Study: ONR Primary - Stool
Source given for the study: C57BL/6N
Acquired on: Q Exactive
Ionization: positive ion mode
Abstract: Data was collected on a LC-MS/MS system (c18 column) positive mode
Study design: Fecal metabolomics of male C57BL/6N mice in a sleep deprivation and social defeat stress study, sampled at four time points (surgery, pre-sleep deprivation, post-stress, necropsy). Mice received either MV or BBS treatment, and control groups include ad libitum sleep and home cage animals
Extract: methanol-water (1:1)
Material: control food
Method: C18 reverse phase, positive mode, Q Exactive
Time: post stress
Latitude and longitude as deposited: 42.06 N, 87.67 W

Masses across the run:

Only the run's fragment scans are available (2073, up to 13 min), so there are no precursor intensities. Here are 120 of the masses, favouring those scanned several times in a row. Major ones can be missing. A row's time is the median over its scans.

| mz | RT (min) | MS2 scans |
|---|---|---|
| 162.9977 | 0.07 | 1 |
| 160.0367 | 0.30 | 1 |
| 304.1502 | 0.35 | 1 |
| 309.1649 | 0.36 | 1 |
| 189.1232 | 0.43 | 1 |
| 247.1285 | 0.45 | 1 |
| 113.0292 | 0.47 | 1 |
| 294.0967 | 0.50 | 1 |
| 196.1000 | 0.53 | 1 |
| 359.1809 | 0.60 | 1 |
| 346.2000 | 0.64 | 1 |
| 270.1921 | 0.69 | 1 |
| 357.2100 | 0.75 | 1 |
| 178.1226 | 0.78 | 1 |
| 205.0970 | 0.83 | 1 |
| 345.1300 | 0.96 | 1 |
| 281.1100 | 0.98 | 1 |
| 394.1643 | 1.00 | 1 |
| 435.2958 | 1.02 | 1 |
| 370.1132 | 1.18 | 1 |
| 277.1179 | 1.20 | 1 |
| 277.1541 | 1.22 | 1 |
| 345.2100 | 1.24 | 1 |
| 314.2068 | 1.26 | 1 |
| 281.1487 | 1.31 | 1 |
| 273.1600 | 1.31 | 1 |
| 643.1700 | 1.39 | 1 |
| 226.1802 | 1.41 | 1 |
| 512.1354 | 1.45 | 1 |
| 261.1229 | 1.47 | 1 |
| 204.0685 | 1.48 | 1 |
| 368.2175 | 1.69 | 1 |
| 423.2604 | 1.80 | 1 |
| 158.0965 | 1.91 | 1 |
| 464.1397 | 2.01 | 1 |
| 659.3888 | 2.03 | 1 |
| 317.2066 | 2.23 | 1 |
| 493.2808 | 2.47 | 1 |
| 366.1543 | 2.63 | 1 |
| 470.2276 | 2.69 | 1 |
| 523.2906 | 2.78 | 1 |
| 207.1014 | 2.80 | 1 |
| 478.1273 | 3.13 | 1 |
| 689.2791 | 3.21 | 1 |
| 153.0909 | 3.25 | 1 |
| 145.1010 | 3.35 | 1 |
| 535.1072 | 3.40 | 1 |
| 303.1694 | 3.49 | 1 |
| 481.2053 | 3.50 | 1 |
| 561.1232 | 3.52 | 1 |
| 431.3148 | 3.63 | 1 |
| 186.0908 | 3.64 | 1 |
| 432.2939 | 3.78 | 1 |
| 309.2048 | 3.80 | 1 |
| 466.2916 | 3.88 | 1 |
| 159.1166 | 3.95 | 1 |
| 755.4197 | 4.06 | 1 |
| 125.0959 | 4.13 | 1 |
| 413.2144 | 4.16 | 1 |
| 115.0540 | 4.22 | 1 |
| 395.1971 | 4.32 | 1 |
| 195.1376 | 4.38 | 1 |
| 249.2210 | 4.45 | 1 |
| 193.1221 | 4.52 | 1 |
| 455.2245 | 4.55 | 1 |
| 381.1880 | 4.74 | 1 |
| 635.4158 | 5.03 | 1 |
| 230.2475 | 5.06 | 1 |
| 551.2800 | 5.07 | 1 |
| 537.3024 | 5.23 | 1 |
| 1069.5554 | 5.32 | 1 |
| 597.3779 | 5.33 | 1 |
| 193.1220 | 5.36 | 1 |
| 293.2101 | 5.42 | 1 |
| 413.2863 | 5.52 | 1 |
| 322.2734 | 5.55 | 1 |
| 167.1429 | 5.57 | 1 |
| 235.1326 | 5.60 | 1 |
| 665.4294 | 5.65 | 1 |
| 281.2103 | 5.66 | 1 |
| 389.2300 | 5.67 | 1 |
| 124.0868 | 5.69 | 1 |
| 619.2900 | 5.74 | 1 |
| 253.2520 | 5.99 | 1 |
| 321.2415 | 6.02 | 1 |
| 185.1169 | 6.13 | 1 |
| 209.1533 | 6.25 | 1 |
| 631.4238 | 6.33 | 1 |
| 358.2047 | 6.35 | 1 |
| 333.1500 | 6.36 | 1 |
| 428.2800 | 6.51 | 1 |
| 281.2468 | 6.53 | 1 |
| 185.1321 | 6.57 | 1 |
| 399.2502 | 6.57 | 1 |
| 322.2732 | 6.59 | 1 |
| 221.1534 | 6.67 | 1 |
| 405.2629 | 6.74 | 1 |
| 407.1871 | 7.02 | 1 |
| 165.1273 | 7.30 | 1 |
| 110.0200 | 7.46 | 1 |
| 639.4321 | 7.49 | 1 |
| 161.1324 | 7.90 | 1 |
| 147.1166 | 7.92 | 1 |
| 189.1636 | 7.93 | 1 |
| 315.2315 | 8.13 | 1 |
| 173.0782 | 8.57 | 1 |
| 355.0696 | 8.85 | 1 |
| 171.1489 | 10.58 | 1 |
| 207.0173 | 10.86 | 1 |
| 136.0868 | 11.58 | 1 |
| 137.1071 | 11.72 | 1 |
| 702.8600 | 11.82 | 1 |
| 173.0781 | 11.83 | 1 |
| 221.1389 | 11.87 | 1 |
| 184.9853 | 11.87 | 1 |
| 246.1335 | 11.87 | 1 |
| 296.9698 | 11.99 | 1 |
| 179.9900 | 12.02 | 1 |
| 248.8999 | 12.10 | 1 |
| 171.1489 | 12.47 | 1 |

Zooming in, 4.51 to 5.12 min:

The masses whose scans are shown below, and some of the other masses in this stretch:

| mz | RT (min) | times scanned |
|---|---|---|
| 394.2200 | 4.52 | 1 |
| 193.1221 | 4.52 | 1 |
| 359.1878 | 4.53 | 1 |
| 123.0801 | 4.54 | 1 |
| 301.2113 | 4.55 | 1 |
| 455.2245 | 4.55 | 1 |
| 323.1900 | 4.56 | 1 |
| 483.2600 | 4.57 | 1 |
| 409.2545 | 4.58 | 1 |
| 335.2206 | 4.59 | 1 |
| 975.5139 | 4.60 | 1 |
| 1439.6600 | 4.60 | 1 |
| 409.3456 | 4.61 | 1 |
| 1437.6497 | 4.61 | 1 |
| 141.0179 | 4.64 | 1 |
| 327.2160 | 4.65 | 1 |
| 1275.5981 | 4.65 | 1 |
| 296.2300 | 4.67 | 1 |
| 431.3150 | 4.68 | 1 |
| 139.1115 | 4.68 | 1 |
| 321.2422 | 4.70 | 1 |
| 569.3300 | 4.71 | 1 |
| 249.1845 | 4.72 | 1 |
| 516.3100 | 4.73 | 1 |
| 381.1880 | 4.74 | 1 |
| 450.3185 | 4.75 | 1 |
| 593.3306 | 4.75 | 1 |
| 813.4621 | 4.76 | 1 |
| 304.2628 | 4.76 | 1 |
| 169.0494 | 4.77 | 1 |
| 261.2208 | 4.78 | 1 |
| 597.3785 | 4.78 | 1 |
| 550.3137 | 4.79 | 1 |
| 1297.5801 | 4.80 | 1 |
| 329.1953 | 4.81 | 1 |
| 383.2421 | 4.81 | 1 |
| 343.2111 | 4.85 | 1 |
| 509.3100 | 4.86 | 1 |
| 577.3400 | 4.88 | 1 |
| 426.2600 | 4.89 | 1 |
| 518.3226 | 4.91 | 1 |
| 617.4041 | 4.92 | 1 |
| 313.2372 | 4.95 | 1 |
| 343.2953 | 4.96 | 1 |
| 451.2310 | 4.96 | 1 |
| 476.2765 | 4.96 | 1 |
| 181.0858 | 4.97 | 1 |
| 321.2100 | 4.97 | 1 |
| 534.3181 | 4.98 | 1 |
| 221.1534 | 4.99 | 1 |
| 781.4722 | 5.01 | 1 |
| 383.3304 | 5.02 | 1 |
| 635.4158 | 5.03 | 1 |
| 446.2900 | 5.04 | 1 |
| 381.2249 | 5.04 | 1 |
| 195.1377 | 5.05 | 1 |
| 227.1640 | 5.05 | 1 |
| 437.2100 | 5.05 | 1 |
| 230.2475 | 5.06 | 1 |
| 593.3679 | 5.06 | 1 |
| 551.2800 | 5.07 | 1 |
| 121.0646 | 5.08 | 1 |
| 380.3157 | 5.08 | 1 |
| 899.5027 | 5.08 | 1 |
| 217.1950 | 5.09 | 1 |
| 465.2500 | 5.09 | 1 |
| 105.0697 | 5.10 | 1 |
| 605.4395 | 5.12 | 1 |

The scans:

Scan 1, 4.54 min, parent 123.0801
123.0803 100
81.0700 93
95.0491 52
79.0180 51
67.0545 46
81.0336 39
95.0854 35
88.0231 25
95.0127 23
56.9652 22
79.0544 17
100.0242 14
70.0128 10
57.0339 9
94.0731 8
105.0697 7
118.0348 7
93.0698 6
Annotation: Likely formula C8H10O ([M+H]+, ion C8H11O+).
Assigned peaks: 57.0339 C3H5O+ (loss of C5H6); 67.0545 C5H7+ (loss of C3H4O); 79.0180 C5H3O+ (loss of C3H8); 79.0544 C6H7+ (loss of C2H4O); 81.0336 C5H5O+ (loss of C3H6); 81.0700 C6H9+ (loss of C2H2O); 93.0698 C7H9+ (loss of CH2O); 95.0491 C6H7O+ (loss of C2H4); 95.0854 C7H11+ (loss of CO); 105.0697 C8H9+ (loss of H2O); 123.0803 C8H11O+ (precursor)

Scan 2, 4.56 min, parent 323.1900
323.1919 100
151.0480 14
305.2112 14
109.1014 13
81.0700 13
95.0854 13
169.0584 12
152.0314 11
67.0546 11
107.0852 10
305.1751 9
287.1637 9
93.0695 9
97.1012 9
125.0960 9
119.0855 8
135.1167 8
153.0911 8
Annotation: Fragments with one fitting formula: 135.1167 C10H15+, 125.0960 C8H13O+, 119.0855 C9H11+, 109.1014 C8H13+, 107.0852 C8H11+, 97.1012 C7H13+, 95.0854 C7H11+, 93.0695 C7H9+, 81.0700 C6H9+, 67.0546 C5H7+.

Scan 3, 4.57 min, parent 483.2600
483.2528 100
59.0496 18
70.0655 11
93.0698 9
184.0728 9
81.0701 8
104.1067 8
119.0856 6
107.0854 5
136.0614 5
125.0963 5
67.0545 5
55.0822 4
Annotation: Fragments with one fitting formula: 136.0614 C5H6N5+, 125.0963 C8H13O+, 119.0856 C9H11+, 107.0854 C8H11+, 104.1067 C5H14NO+, 93.0698 C7H9+, 81.0701 C6H9+, 70.0655 C4H8N+, 67.0545 C5H7+, 59.0496 C3H7O+. Tentative formulas, best first: C26H35N4O5+, score 0.13.

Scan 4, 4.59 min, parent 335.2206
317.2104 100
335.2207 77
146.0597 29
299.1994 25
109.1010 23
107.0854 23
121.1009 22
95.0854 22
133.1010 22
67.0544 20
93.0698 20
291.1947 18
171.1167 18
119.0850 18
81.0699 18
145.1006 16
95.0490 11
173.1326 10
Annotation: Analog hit: FA 18:2;O3 | [M+H-2H2O]+ | delta +42.0106 | +C2H2O. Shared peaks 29, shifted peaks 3. That gives C20H31O4+. The scaffold is a hypothesis.
Assigned peaks: 67.0544 C5H7+; 81.0699 C6H9+; 93.0698 C7H9+; 95.0490 C6H7O+; 95.0854 C7H11+; 107.0854 C8H11+; 109.1010 C8H13+; 119.0850 C9H11+; 121.1009 C9H13+; 133.1010 C10H13+; 145.1006 C11H13+; 171.1167 C13H15+; 173.1326 C13H17+; 299.1994 C20H27O2+ (loss of 2 H2O); 317.2104 C20H29O3+ (loss of H2O); 335.2207 C20H31O4+ (precursor)

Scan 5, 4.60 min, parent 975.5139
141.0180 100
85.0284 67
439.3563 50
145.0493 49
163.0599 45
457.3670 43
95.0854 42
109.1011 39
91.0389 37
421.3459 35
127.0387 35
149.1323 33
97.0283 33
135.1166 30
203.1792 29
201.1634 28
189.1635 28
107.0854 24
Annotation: The ion is C48H79O20+.
Assigned peaks: 85.0284 C4H5O2+; 91.0389 C3H7O3+; 95.0854 C7H11+; 97.0283 C5H5O2+; 107.0854 C8H11+; 109.1011 C8H13+; 127.0387 C6H7O3+; 135.1166 C10H15+; 141.0180 C6H5O4+; 145.0493 C6H9O4+; 149.1323 C11H17+; 163.0599 C6H11O5+; 189.1635 C14H21+; 201.1634 C15H21+; 203.1792 C15H23+; 421.3459 C30H45O+; 439.3563 C30H47O2+; 457.3670 C30H49O3+

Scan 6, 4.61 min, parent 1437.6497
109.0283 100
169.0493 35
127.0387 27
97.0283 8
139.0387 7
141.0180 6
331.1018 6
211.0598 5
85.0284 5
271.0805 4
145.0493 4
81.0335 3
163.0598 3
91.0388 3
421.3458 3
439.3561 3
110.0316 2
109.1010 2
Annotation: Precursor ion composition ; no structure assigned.

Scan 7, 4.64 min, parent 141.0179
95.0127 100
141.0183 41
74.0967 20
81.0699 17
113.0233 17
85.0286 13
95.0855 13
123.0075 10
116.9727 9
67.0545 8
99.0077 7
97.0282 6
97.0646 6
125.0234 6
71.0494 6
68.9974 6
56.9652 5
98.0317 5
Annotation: The ion is C6H5O4+. May be an in-source fragment.
Assigned peaks: 68.9974 C3HO2+ (loss of C3H4O2); 85.0286 C4H5O2+ (loss of C2O2); 95.0127 C5H3O2+ (loss of CH2O2); 97.0282 C5H5O2+ (loss of CO2); 99.0077 C4H3O3+ (loss of C2H2O); 113.0233 C5H5O3+ (loss of CO); 141.0183 C6H5O4+ (precursor)

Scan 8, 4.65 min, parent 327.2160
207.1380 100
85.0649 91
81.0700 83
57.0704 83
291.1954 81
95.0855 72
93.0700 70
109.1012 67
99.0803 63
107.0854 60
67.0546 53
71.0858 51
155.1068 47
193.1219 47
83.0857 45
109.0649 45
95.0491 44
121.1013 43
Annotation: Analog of FA 18:3;O; mass difference +31.9898, +O2. 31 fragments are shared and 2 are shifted. That gives C18H30O5 ([M+H]+). The formula is firmer than the structure.
Assigned peaks: 57.0704 C4H9+; 67.0546 C5H7+; 71.0858 C5H11+; 81.0700 C6H9+; 83.0857 C6H11+; 93.0700 C7H9+; 95.0491 C6H7O+; 95.0855 C7H11+; 99.0803 C6H11O+; 107.0854 C8H11+; 109.1012 C8H13+; 121.1013 C9H13+; 155.1068 C9H15O2+; 193.1219 C12H17O2+

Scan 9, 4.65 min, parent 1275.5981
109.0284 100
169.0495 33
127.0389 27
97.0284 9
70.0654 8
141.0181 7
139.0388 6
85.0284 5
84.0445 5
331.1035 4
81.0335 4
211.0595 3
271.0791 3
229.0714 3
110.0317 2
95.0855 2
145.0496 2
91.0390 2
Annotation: The ion is C61H95O28+.
Assigned peaks: 85.0284 C4H5O2+; 97.0284 C5H5O2+; 109.0284 C6H5O2+; 127.0389 C6H7O3+; 139.0388 C7H7O3+; 141.0181 C6H5O4+; 169.0495 C8H9O4+; 331.1035 C14H19O9+

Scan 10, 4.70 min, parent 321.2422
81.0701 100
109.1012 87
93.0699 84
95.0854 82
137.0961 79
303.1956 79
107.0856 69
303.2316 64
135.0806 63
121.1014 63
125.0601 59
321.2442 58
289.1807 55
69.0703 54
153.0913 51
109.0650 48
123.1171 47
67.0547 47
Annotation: The ion is C20H33O3+.
Assigned peaks: 67.0547 C5H7+; 69.0703 C5H9+; 81.0701 C6H9+; 93.0699 C7H9+; 95.0854 C7H11+; 107.0856 C8H11+; 109.0650 C7H9O+; 109.1012 C8H13+; 121.1014 C9H13+; 123.1171 C9H15+; 125.0601 C7H9O2+; 135.0806 C9H11O+; 137.0961 C9H13O+; 153.0913 C9H13O2+; 303.2316 C20H31O2+ (loss of H2O); 321.2442 C20H33O3+ (precursor)

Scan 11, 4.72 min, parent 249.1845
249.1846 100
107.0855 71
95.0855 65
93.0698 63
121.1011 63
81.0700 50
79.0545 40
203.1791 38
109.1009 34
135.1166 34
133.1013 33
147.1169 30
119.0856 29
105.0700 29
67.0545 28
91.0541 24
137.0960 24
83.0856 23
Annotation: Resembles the [M+H]+ spectrum of FA 18:4 (m/z 277.2162); the precursor differs by -C2H4. 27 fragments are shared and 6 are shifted. Likely C16H24O2, observed as [M+H]+. Probably C2H4 fewer (chain two carbons shorter); the site is not known. The formula is firmer than the structure.
Assigned peaks: 67.0545 C5H7+; 79.0545 C6H7+; 81.0700 C6H9+; 83.0856 C6H11+; 91.0541 C7H7+; 93.0698 C7H9+; 95.0855 C7H11+; 105.0700 C8H9+; 107.0855 C8H11+; 109.1009 C8H13+; 119.0856 C9H11+; 121.1011 C9H13+; 133.1013 C10H13+; 135.1166 C10H15+; 137.0960 C9H13O+; 147.1169 C11H15+; 249.1846 C16H25O2+ (precursor)

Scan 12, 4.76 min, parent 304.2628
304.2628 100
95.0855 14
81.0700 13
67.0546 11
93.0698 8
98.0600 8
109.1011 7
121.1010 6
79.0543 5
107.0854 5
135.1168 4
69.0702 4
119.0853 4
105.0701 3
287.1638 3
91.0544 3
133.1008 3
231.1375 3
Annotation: Ion formula probably C20H34NO+.
Assigned peaks: 67.0546 C5H7+; 69.0702 C5H9+; 79.0543 C6H7+; 81.0700 C6H9+; 91.0544 C7H7+; 93.0698 C7H9+; 95.0855 C7H11+; 98.0600 C5H8NO+; 105.0701 C8H9+; 107.0854 C8H11+; 109.1011 C8H13+; 119.0853 C9H11+; 121.1010 C9H13+; 133.1008 C10H13+; 135.1168 C10H15+; 304.2628 C20H34NO+ (precursor)

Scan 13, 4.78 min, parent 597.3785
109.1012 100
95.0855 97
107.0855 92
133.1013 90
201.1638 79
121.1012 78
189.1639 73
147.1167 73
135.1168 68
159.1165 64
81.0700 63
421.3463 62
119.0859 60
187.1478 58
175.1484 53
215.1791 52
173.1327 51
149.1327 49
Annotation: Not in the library, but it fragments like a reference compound (CC(=O)OCC1(C)C(OC(C)=O)CCC2(C)CC3CCC4C(=CC(=O)C5C(C)(C)C(OC(C)=O)CCC45C)CC3(C)CC21) offset by -2.0157 = -H2. 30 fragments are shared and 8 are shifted. That gives C36H52O7 ([M+H]+). Suggests two fewer hydrogens (one more ring or double bond). Treat the relationship as a lead only.
Assigned peaks: 81.0700 C6H9+; 95.0855 C7H11+; 107.0855 C8H11+; 109.1012 C8H13+; 119.0859 C9H11+; 121.1012 C9H13+; 133.1013 C10H13+; 135.1168 C10H15+; 147.1167 C11H15+; 149.1327 C11H17+; 159.1165 C12H15+; 173.1327 C13H17+; 175.1484 C13H19+; 187.1478 C14H19+; 189.1639 C14H21+; 201.1638 C15H21+; 215.1791 C16H23+; 421.3463 C30H45O+

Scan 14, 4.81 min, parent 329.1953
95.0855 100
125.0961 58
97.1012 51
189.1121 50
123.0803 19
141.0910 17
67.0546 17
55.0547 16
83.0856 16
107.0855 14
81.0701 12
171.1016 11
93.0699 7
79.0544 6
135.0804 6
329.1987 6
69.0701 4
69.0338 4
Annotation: The ion is C17H29O6+.
Assigned peaks: 55.0547 C4H7+; 67.0546 C5H7+; 69.0338 C4H5O+; 69.0701 C5H9+; 79.0544 C6H7+; 81.0701 C6H9+; 83.0856 C6H11+; 93.0699 C7H9+; 95.0855 C7H11+; 97.1012 C7H13+; 107.0855 C8H11+; 123.0803 C8H11O+; 125.0961 C8H13O+; 135.0804 C9H11O+; 141.0910 C8H13O2+; 171.1016 C9H15O3+; 189.1121 C9H17O4+; 329.1987 C17H29O6+ (precursor)

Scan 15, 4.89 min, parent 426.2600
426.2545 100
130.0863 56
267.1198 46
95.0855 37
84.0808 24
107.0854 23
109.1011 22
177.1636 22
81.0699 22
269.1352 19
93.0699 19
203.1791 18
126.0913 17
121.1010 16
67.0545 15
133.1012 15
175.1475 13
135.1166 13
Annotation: Fragments with one fitting formula: 135.1166 C10H15+, 133.1012 C10H13+, 130.0863 C6H12NO2+, 126.0913 C7H12NO+, 121.1010 C9H13+, 109.1011 C8H13+, 107.0854 C8H11+, 95.0855 C7H11+, 93.0699 C7H9+, 84.0808 C5H10N+, 81.0699 C6H9+, 67.0545 C5H7+.

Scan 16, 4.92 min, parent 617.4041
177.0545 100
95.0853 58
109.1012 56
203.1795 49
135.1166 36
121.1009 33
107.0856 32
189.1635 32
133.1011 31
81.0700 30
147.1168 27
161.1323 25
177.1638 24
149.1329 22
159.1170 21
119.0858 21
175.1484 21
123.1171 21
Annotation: The ion is C36H57O8+.
Assigned peaks: 81.0700 C6H9+; 95.0853 C7H11+; 107.0856 C8H11+; 109.1012 C8H13+; 119.0858 C9H11+; 121.1009 C9H13+; 123.1171 C9H15+; 133.1011 C10H13+; 135.1166 C10H15+; 147.1168 C11H15+; 149.1329 C11H17+; 159.1170 C12H15+; 161.1323 C12H17+; 175.1484 C13H19+; 177.0545 C10H9O3+; 177.1638 C13H21+; 189.1635 C14H21+; 203.1795 C15H23+
Ranked candidates for C36H58O9 [M+H-H2O]+: soyasapogenol B 3-O-beta-glucuronide, CC1(C)CC(O)C2(C)CCC3(C)C(=CCC4C5(C)CCC(OC6OC(C(=O)O)C(O)C(O)C6O)C(C)(CO)C5CCC43C)C2C1, p=0.21; not listed, p=0.79

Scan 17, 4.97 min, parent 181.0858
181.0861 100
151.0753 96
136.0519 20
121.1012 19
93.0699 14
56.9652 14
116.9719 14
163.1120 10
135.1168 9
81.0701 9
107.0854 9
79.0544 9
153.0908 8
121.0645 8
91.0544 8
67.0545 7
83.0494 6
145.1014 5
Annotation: The ion is C10H13O3+.
Assigned peaks: 67.0545 C5H7+; 79.0544 C6H7+; 81.0701 C6H9+; 83.0494 C5H7O+ (loss of C5H6O2); 91.0544 C7H7+ (loss of C3H6O3); 93.0699 C7H9+ (loss of C3H4O3); 107.0854 C8H11+ (loss of C2H2O3); 121.0645 C8H9O+ (loss of C2H4O2); 136.0519 C8H8O2+•; 151.0753 C9H11O2+ (loss of CH2O); 153.0908 C9H13O2+ (loss of CO); 181.0861 C10H13O3+ (precursor)

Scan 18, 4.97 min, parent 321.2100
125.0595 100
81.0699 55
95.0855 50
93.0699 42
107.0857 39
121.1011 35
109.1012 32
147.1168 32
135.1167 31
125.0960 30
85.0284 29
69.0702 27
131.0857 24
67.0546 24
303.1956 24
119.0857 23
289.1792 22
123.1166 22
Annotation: Tentative formulas, best first: C16H33O4S+, score 0.58. The first would be C16H32O4S as [M+H]+. Under C16H33O4S+: assigned ions: 147.1168 C11H15+, 135.1167 C10H15+, 131.0857 C10H11+, 125.0960 C8H13O+, 125.0595 C7H9O2+, 123.1166 C9H15+, 121.1011 C9H13+, 119.0857 C9H11+, 109.1012 C8H13+, 107.0857 C8H11+, 95.0855 C7H11+, 93.0699 C7H9+, 85.0284 C4H5O2+, 81.0699 C6H9+, 69.0702 C5H9+, 67.0546 C5H7+.

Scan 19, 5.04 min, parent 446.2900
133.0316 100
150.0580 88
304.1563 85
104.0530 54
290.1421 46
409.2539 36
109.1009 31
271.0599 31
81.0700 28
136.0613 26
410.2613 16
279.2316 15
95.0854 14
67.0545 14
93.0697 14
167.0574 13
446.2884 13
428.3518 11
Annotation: Fragments with one fitting formula: 109.1009 C8H13+, 95.0854 C7H11+, 93.0697 C7H9+, 81.0700 C6H9+, 67.0545 C5H7+.

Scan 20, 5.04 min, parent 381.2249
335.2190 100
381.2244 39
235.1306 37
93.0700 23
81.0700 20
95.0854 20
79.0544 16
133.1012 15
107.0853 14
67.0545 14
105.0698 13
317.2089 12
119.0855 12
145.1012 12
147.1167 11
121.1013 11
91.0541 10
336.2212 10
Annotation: Precursor loses CH2O2 to 335.2190, CH2O2 + H2O to 317.2089. Fragments with one fitting formula: 147.1167 C11H15+, 145.1012 C11H13+, 133.1012 C10H13+, 121.1013 C9H13+, 119.0855 C9H11+, 107.0853 C8H11+, 105.0698 C8H9+, 95.0854 C7H11+, 93.0700 C7H9+, 91.0541 C7H7+, 81.0700 C6H9+, 79.0544 C6H7+, 67.0545 C5H7+. Tentative formulas, best first: C19H34NaO6+, score 0.11.

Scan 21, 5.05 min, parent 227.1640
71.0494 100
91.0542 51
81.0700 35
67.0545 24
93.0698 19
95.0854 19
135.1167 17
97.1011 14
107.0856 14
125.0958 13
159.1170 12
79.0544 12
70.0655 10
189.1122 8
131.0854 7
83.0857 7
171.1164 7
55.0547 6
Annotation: Fragments with one fitting formula: 135.1167 C10H15+, 125.0958 C8H13O+, 107.0856 C8H11+, 97.1011 C7H13+, 95.0854 C7H11+, 93.0698 C7H9+, 83.0857 C6H11+, 81.0700 C6H9+, 79.0544 C6H7+, 71.0494 C4H7O+, 67.0545 C5H7+, 55.0547 C4H7+.

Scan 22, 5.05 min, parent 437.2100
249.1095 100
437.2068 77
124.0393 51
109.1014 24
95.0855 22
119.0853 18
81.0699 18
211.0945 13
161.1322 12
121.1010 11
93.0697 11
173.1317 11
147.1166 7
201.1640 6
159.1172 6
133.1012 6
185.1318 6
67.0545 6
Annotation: Fragments with one fitting formula: 173.1317 C13H17+, 161.1322 C12H17+, 159.1172 C12H15+, 147.1166 C11H15+, 133.1012 C10H13+, 124.0393 C6H6NO2+, 121.1010 C9H13+, 119.0853 C9H11+, 109.1014 C8H13+, 95.0855 C7H11+, 93.0697 C7H9+, 81.0699 C6H9+, 67.0545 C5H7+.

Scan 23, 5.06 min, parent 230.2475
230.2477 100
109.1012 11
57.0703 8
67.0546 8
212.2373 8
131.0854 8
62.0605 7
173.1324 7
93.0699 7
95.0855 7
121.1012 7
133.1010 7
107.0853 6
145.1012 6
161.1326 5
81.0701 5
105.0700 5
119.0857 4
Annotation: The ion is C14H32NO+.

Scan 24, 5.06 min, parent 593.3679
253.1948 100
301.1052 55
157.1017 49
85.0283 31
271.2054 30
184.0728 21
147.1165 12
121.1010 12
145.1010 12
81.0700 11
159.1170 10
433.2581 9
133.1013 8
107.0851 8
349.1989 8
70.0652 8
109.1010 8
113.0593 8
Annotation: Fragments with one fitting formula: 159.1170 C12H15+, 157.1017 C12H13+, 147.1165 C11H15+, 145.1010 C11H13+, 133.1013 C10H13+, 121.1010 C9H13+, 113.0593 C6H9O2+, 109.1010 C8H13+, 107.0851 C8H11+, 85.0283 C4H5O2+, 81.0700 C6H9+, 70.0652 C4H8N+.

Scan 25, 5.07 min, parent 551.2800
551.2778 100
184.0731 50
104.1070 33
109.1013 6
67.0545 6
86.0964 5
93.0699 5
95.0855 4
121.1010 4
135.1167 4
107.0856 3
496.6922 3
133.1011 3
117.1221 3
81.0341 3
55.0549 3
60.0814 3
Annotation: Fragments with one fitting formula: 135.1167 C10H15+, 133.1011 C10H13+, 121.1010 C9H13+, 109.1013 C8H13+, 107.0856 C8H11+, 104.1070 C5H14NO+, 95.0855 C7H11+, 93.0699 C7H9+, 86.0964 C5H12N+, 81.0341 C5H5O+, 67.0545 C5H7+, 60.0814 C3H10N+.

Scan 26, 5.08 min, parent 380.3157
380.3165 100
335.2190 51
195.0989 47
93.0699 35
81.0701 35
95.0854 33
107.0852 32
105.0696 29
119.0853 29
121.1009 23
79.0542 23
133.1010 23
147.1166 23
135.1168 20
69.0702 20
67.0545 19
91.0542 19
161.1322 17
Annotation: The ion is C23H42NO3+.
Assigned peaks: 67.0545 C5H7+; 69.0702 C5H9+; 79.0542 C6H7+; 81.0701 C6H9+; 91.0542 C7H7+; 93.0699 C7H9+; 95.0854 C7H11+; 105.0696 C8H9+; 107.0852 C8H11+; 119.0853 C9H11+; 121.1009 C9H13+; 133.1010 C10H13+; 135.1168 C10H15+; 147.1166 C11H15+; 161.1322 C12H17+; 380.3165 C23H42NO3+ (precursor)

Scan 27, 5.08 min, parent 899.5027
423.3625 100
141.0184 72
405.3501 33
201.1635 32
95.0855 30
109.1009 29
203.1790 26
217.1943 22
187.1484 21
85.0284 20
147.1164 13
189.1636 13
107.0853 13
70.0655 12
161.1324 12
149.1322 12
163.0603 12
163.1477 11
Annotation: Fragments with one fitting formula: 163.1477 C12H19+, 161.1324 C12H17+, 149.1322 C11H17+, 147.1164 C11H15+, 141.0184 C6H5O4+, 109.1009 C8H13+, 107.0853 C8H11+, 95.0855 C7H11+, 85.0284 C4H5O2+, 70.0655 C4H8N+.

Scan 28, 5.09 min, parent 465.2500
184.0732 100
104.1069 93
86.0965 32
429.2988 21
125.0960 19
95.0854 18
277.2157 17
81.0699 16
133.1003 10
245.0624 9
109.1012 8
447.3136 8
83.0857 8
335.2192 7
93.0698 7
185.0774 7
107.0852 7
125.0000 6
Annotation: Fragments with one fitting formula: 125.0960 C8H13O+, 109.1012 C8H13+, 107.0852 C8H11+, 104.1069 C5H14NO+, 95.0854 C7H11+, 93.0698 C7H9+, 86.0965 C5H12N+, 83.0857 C6H11+, 81.0699 C6H9+.

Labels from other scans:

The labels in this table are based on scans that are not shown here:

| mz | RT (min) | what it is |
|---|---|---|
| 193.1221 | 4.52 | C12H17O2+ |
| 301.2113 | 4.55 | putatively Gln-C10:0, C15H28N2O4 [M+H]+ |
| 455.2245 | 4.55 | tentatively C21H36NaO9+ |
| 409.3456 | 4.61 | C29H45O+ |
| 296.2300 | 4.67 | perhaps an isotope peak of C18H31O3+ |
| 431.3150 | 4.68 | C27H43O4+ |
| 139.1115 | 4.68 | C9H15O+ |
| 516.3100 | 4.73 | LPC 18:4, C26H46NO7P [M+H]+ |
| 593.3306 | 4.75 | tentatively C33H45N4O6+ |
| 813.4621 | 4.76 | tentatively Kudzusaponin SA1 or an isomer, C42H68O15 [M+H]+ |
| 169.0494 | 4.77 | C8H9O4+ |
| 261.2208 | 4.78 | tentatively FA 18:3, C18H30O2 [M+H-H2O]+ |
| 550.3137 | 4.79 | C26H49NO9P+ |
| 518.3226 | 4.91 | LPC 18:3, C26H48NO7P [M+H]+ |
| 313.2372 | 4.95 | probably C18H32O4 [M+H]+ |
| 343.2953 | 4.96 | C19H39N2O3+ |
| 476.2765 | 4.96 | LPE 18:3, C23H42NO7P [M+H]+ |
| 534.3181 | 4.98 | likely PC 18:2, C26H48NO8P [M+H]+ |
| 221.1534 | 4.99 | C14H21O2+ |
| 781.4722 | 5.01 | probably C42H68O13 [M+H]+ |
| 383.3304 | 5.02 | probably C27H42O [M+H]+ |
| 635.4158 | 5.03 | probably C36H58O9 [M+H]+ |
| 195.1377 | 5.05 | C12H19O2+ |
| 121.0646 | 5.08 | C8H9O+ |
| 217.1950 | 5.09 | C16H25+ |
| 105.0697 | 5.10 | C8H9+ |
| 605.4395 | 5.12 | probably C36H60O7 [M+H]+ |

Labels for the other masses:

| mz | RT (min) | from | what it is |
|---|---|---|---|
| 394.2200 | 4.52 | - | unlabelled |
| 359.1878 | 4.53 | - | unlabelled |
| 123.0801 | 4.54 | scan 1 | probably C8H10O [M+H]+ |
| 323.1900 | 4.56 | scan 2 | unlabelled |
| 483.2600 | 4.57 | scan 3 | unlabelled |
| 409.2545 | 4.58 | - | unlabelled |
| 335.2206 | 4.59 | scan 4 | C20H31O4+ |
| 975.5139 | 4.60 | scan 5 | C48H79O20+ |
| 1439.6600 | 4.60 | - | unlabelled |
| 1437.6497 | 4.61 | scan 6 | unlabelled |
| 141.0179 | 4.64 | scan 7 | C6H5O4+ |
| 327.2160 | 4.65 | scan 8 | probably C18H30O5 [M+H]+ |
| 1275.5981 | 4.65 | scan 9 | C61H95O28+ |
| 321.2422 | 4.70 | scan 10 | C20H33O3+ |
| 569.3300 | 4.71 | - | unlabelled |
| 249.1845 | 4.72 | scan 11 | probably C16H24O2 [M+H]+ |
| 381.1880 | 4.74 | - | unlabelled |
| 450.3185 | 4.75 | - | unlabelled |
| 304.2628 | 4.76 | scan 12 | tentatively C20H34NO+ |
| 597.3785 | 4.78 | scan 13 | probably C36H52O7 [M+H]+ |
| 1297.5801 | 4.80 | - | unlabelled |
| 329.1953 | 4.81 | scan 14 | C17H29O6+ |
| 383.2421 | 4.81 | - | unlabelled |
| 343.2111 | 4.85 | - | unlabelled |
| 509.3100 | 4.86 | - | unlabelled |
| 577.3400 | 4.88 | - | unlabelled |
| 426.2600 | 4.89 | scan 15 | unlabelled |
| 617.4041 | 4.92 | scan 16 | C36H57O8+ |
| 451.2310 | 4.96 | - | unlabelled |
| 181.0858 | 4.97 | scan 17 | C10H13O3+ |
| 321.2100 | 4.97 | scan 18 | unlabelled |
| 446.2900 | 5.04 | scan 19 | unlabelled |
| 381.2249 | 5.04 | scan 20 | unlabelled |
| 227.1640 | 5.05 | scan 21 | unlabelled |
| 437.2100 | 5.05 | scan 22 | unlabelled |
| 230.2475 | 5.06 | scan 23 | probably C14H32NO+ |
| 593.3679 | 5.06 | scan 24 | unlabelled |
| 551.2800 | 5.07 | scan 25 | unlabelled |
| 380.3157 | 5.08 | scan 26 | C23H42NO3+ |
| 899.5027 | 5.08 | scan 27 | unlabelled |
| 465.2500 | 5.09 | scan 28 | unlabelled |